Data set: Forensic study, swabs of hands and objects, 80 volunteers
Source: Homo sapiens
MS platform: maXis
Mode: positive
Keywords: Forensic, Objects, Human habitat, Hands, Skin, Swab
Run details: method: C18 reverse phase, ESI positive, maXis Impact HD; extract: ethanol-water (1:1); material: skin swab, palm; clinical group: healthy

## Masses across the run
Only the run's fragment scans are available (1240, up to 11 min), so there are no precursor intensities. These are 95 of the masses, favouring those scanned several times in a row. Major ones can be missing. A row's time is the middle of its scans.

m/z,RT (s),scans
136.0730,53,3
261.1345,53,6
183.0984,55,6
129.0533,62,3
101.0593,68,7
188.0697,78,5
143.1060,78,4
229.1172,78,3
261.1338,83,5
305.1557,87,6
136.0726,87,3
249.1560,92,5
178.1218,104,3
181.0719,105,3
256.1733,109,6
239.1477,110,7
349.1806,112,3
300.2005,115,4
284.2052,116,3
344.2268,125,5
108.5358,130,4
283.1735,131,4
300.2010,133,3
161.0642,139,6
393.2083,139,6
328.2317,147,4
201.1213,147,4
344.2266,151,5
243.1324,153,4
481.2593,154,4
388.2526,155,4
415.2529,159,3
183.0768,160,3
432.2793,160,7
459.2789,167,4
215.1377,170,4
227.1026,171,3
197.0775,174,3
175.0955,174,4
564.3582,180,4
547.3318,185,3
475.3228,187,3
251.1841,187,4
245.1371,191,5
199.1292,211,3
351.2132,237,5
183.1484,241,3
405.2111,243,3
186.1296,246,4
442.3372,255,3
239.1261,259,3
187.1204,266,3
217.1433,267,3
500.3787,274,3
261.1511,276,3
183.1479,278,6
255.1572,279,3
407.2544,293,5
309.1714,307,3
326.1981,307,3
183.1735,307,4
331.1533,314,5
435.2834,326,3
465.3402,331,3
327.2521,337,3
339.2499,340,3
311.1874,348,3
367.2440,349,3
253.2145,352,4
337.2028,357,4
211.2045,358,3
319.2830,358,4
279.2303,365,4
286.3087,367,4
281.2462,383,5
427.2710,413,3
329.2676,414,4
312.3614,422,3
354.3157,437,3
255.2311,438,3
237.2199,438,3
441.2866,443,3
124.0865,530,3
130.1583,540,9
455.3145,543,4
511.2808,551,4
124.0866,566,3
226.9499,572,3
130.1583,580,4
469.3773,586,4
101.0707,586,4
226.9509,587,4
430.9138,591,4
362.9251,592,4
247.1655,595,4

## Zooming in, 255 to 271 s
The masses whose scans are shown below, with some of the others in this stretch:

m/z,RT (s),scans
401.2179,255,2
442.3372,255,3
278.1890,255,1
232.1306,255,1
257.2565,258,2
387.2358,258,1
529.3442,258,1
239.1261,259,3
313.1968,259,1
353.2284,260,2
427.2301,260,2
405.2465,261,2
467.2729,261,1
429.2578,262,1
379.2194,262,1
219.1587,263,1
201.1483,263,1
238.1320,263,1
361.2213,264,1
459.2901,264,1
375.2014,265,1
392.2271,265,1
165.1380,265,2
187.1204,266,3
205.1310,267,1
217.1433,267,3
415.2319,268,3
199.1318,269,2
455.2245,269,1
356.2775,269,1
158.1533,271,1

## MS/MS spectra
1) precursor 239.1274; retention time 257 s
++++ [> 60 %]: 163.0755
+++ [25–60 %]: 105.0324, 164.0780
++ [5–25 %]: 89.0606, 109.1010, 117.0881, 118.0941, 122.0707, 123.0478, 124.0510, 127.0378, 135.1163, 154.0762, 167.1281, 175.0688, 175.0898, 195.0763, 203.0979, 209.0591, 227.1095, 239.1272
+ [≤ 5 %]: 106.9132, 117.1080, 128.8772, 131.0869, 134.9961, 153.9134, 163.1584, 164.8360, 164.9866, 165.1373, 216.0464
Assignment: Likely formula C13H18O4 ([M+H]+, ion C13H19O4+). Confidence 0.90. Likely class: Benzene and substituted derivatives.
Chance of each structure for C13H18O4 [M+H]+:
  37% 1-(2-hydroxypropoxy)propan-2-yl benzoate, CC(O)COCC(C)OC(=O)c1ccccc1
  9% 1-(1-hydroxypropan-2-yloxy)propan-2-yl benzoate, CC(CO)OCC(C)OC(=O)c1ccccc1
  54% other
Assigned peaks:
  105.0324: C7H5O+
  109.1010: C8H13+
  127.0378: C6H7O3+
  135.1163: C10H15+
  163.0755: C10H11O2+ (C3H8O2 lost)
  239.1272: precursor

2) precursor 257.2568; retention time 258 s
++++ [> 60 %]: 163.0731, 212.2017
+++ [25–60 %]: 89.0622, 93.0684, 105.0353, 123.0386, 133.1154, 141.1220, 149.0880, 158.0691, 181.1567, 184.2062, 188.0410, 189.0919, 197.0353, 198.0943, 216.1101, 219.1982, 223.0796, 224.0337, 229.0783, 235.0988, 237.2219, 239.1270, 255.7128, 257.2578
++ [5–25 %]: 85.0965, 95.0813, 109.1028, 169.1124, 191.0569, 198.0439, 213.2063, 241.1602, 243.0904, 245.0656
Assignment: Best ion formula, uncertain: C15H33N2O+. This scan alone may not settle the call. Some main peaks are unassigned, so the spectrum may be mixed.

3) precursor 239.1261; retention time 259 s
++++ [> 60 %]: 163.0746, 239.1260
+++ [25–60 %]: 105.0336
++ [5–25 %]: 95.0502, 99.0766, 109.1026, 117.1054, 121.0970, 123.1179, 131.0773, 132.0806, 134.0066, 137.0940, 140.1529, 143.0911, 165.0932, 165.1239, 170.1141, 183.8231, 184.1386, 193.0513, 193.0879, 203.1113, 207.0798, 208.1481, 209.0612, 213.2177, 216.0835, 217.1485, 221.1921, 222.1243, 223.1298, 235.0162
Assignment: Best ion formula, uncertain: C13H19O4+. This scan alone may not settle the call. Some main peaks are unassigned, so the spectrum may be mixed.

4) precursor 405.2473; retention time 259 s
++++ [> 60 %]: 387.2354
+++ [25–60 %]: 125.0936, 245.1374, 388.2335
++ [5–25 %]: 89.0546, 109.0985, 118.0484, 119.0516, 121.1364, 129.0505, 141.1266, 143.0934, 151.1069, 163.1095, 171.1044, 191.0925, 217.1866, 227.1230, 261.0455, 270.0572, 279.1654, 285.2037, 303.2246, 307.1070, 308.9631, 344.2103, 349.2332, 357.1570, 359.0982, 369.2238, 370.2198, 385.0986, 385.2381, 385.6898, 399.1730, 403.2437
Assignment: Composition C20H37O8+; not identified further. This scan alone may not settle the call. Some main peaks are unassigned, so the spectrum may be mixed.

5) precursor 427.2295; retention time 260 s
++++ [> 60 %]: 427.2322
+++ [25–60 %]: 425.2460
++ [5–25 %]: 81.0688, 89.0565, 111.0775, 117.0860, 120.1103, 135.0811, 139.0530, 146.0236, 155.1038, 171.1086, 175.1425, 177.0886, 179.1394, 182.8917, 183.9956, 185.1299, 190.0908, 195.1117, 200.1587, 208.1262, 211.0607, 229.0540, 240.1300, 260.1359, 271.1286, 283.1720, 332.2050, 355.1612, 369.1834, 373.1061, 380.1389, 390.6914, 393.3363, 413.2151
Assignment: Composition C20H36NaO8+; not identified further. This ion alone may not settle the call.

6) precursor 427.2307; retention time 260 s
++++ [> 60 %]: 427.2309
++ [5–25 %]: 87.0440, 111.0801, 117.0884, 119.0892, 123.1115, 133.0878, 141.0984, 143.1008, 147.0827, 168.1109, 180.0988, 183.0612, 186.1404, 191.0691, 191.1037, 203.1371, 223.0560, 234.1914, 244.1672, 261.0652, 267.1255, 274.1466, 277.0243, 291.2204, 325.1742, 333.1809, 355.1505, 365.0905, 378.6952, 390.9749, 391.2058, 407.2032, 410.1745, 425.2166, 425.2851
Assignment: Best ion formula, uncertain: C20H36NaO8+. This ion alone may not settle the call.

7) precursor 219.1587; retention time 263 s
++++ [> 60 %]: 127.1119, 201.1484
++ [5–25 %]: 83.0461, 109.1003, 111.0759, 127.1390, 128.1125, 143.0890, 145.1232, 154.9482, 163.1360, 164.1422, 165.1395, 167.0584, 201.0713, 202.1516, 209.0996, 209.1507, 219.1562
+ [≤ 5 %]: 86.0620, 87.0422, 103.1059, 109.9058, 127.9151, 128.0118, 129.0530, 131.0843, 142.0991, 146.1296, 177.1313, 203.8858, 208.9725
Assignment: A weak lead: MG 8:0, C11H22O4, [M+H]+. This scan alone may not settle the call. Confidence 0.56.
Assigned peaks:
  109.1003: C8H13+
  127.1119: C8H15O+ (C3H8O3 lost)
  201.1484: C11H21O3+ (H2O lost)
  219.1562: precursor

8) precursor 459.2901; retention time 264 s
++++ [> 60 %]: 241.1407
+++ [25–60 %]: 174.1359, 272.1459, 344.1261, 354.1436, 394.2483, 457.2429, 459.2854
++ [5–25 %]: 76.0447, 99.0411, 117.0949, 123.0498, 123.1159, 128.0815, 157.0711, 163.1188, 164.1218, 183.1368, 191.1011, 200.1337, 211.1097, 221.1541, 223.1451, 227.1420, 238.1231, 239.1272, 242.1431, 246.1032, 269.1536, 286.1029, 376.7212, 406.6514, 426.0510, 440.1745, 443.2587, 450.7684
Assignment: Appears at about the same time as scan 7, and the two masses fit one molecule, C11H22O4, as [M+H]+ there and [2M+Na]+ here. So this ion is probably C22H44NaO8+.

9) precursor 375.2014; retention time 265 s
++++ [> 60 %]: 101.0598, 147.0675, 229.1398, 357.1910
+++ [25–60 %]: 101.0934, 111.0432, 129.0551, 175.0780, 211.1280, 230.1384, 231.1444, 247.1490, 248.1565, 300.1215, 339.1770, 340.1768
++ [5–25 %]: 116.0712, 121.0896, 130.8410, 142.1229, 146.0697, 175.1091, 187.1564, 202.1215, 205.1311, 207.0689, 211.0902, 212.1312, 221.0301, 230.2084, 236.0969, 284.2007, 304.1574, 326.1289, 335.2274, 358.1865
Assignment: Best ion formula, uncertain: C18H31O8+. This scan alone may not settle the call. Some main peaks are unassigned, so the spectrum may be mixed.

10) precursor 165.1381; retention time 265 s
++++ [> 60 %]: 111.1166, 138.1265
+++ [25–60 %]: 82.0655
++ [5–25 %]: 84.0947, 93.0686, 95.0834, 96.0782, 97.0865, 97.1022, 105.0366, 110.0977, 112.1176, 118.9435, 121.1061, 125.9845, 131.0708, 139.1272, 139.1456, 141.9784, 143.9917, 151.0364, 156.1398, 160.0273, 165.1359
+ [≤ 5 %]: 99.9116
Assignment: Likely formula C10H16N2 ([M+H]+, ion C10H17N2+). This scan alone may not settle the call. Confidence 0.85.
Chance of each structure for C10H16N2 [M+H]+:
  8% 2,5-diisocyano-2,4-dimethylhexane, [C-]#[N+]C(C)C(C)CC(C)(C)[N+]#[C-]
  3% 1-isocyano-4-(isocyanomethyl)heptane, [C-]#[N+]CCCC(CCC)C[N+]#[C-]
  89% other
Assigned peaks:
  82.0655: C5H8N+ (C5H9N lost)
  93.0686: C7H9+ (C3H8N2 lost)
  111.1166: C8H15+ (C2H2N2 lost)
  138.1265: C9H16N+ (HCN lost)

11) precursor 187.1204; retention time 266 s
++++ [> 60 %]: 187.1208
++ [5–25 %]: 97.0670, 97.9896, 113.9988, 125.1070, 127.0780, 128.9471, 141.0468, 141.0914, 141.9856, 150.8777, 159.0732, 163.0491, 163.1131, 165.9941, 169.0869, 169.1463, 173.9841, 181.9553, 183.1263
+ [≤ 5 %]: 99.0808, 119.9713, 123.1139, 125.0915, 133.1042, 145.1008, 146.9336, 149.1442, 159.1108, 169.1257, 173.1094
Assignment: Comes out with scan 10, and the two masses fit one molecule, C10H16N2, as [M+H]+ there and [M+Na]+ here. The ion is then C10H16N2Na+.

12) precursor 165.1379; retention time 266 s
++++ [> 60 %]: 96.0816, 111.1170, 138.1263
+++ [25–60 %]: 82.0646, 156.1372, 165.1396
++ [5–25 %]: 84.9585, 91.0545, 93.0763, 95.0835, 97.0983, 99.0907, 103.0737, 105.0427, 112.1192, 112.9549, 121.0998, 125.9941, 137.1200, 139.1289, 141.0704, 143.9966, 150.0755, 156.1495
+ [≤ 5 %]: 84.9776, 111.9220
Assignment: Likely formula C10H16N2 ([M+H]+, ion C10H17N2+). Confidence 0.93.
Assigned peaks:
  82.0646: C5H8N+ (C5H9N lost)
  91.0545: C7H7+ (C3H10N2 lost)
  96.0816: C6H10N+ (C4H7N lost)
  99.0907: C5H11N2+ (C5H6 lost)
  111.1170: C8H15+ (C2H2N2 lost)
  121.0998: C9H13+ (CH4N2 lost)
  138.1263: C9H16N+ (HCN lost)
  165.1396: precursor

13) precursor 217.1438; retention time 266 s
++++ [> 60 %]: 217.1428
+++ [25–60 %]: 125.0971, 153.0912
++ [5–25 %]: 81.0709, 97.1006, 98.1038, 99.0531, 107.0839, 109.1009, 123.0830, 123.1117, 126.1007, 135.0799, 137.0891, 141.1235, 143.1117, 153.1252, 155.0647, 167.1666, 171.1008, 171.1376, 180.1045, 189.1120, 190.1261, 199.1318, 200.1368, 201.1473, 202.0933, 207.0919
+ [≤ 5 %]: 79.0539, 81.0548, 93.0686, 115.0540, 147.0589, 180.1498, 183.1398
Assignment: Composition C11H21O4+; not identified further.

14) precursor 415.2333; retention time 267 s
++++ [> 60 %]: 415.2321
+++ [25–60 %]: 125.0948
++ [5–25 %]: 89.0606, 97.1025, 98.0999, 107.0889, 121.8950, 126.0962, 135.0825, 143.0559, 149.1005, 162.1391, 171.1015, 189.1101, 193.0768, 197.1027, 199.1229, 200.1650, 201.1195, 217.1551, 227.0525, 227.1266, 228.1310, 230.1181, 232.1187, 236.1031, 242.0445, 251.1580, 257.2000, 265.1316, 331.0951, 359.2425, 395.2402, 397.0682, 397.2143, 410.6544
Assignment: Fragments with one fitting formula: 89.0606 C4H9O2+.

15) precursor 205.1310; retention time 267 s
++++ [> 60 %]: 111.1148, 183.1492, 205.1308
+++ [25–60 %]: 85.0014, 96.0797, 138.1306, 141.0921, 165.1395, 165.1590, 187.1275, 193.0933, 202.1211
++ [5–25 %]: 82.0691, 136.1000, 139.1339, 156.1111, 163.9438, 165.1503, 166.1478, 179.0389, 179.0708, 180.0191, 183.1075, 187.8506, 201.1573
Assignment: Best ion formula, uncertain: C10H18N2NaO+. This ion alone may not settle the call. Some main peaks are unassigned, so the spectrum may be mixed.

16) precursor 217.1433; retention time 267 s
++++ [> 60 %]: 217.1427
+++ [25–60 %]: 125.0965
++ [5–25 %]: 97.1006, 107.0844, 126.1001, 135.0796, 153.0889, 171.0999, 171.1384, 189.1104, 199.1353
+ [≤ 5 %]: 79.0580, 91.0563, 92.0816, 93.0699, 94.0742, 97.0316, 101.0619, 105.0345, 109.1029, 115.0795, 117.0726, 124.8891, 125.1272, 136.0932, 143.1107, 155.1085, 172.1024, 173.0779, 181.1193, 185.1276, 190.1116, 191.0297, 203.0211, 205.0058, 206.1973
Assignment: Tentatively azelaic acid monoethyl ester, CCOC(=O)CCCCCCCC(=O)O (C11H20O4, [M+H]+). Confidence 0.51.
Chance of each structure for C11H20O4 [M+H]+:
  51% azelaic acid monoethyl ester, CCOC(=O)CCCCCCCC(=O)O
  3% Undecanedioic acid, O=C(O)CCCCCCCCCC(=O)O
  46% other
Assigned peaks:
  93.0699: C7H9+
  97.1006: C7H13+
  107.0844: C8H11+
  125.0965: C8H13O+ (C3H8O3 lost)
  135.0796: C9H11O+
  171.0999: C9H15O3+ (C2H6O lost)
  171.1384: C10H19O2+ (CH2O2 lost)
  189.1104: C9H17O4+ (C2H4 lost)
  217.1427: precursor

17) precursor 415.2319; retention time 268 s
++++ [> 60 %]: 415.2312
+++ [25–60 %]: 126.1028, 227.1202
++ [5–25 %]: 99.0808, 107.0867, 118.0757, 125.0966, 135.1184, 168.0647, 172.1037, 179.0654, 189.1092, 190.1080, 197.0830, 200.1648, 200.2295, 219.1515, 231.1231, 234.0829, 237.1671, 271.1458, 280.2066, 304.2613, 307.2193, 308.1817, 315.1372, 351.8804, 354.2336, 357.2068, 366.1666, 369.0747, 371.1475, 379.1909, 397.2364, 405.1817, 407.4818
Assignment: Best ion formula, uncertain: C21H35O8+. This ion alone may not settle the call. Some main peaks are unassigned, so the spectrum may be mixed.

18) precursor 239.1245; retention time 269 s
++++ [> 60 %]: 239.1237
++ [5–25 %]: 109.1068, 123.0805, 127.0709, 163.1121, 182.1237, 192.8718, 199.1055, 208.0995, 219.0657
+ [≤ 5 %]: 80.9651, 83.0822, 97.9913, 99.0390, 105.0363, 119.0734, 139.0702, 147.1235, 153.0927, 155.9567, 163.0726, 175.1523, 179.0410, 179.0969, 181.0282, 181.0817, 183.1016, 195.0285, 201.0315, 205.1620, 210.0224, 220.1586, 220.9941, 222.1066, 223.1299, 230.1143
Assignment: Best ion formula, uncertain: C11H20NaO4+. This ion alone may not settle the call.

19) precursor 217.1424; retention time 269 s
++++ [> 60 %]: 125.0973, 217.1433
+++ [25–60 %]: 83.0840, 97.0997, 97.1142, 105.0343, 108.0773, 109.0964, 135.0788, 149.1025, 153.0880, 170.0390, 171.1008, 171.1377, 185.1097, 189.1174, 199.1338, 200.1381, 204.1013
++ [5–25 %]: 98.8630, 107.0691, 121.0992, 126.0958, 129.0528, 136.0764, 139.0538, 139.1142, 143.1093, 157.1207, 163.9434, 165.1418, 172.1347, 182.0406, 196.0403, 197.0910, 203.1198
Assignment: Composition C11H21O4+; not identified further. This scan alone may not settle the call. Some main peaks are unassigned, so the spectrum may be mixed.

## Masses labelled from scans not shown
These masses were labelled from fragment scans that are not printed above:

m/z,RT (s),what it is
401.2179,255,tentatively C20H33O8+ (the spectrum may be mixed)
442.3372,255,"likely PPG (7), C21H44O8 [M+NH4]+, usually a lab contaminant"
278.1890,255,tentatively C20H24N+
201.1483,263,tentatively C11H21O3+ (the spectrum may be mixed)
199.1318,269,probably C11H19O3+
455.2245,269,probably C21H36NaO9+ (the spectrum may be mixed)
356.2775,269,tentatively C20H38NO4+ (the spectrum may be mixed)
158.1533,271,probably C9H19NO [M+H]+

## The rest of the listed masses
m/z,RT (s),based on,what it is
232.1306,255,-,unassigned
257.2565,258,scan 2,tentatively C15H33N2O+ (the spectrum may be mixed)
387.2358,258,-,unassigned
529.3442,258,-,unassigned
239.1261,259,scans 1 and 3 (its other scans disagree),probably C13H18O4 [M+H]+
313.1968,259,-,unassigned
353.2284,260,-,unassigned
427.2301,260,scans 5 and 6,probably C20H36NaO8+
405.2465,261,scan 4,probably C20H37O8+ (the spectrum may be mixed)
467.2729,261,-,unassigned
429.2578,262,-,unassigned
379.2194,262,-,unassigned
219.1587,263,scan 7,"tentatively MG 8:0, C11H22O4 [M+H]+"
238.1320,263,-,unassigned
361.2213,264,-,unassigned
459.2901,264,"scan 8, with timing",probably [2M+Na]+ of the molecule that gives 219.1587 (tentatively MG 8:0)
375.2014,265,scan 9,tentatively C18H31O8+ (the spectrum may be mixed)
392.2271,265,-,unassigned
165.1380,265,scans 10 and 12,probably C10H16N2 [M+H]+
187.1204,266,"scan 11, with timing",probably [M+Na]+ of the molecule that gives 165.1380 (C10H16N2)
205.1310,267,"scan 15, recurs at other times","tentatively C10H18N2NaO+ (the spectrum may be mixed) (perhaps background, or a peak's tail)"
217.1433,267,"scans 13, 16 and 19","tentatively azelaic acid monoethyl ester, C11H20O4 [M+H]+"
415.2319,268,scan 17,tentatively C21H35O8+ (the spectrum may be mixed)

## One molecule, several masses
- At 263 s, 2 masses probably come from one molecule, tentatively MG 8:0 (C11H22O4): 219.1587 [M+H]+ and 459.2901 [2M+Na]+.
- At 265 s, 2 masses probably come from one molecule, C10H16N2: 165.1380 [M+H]+ and 187.1204 [M+Na]+.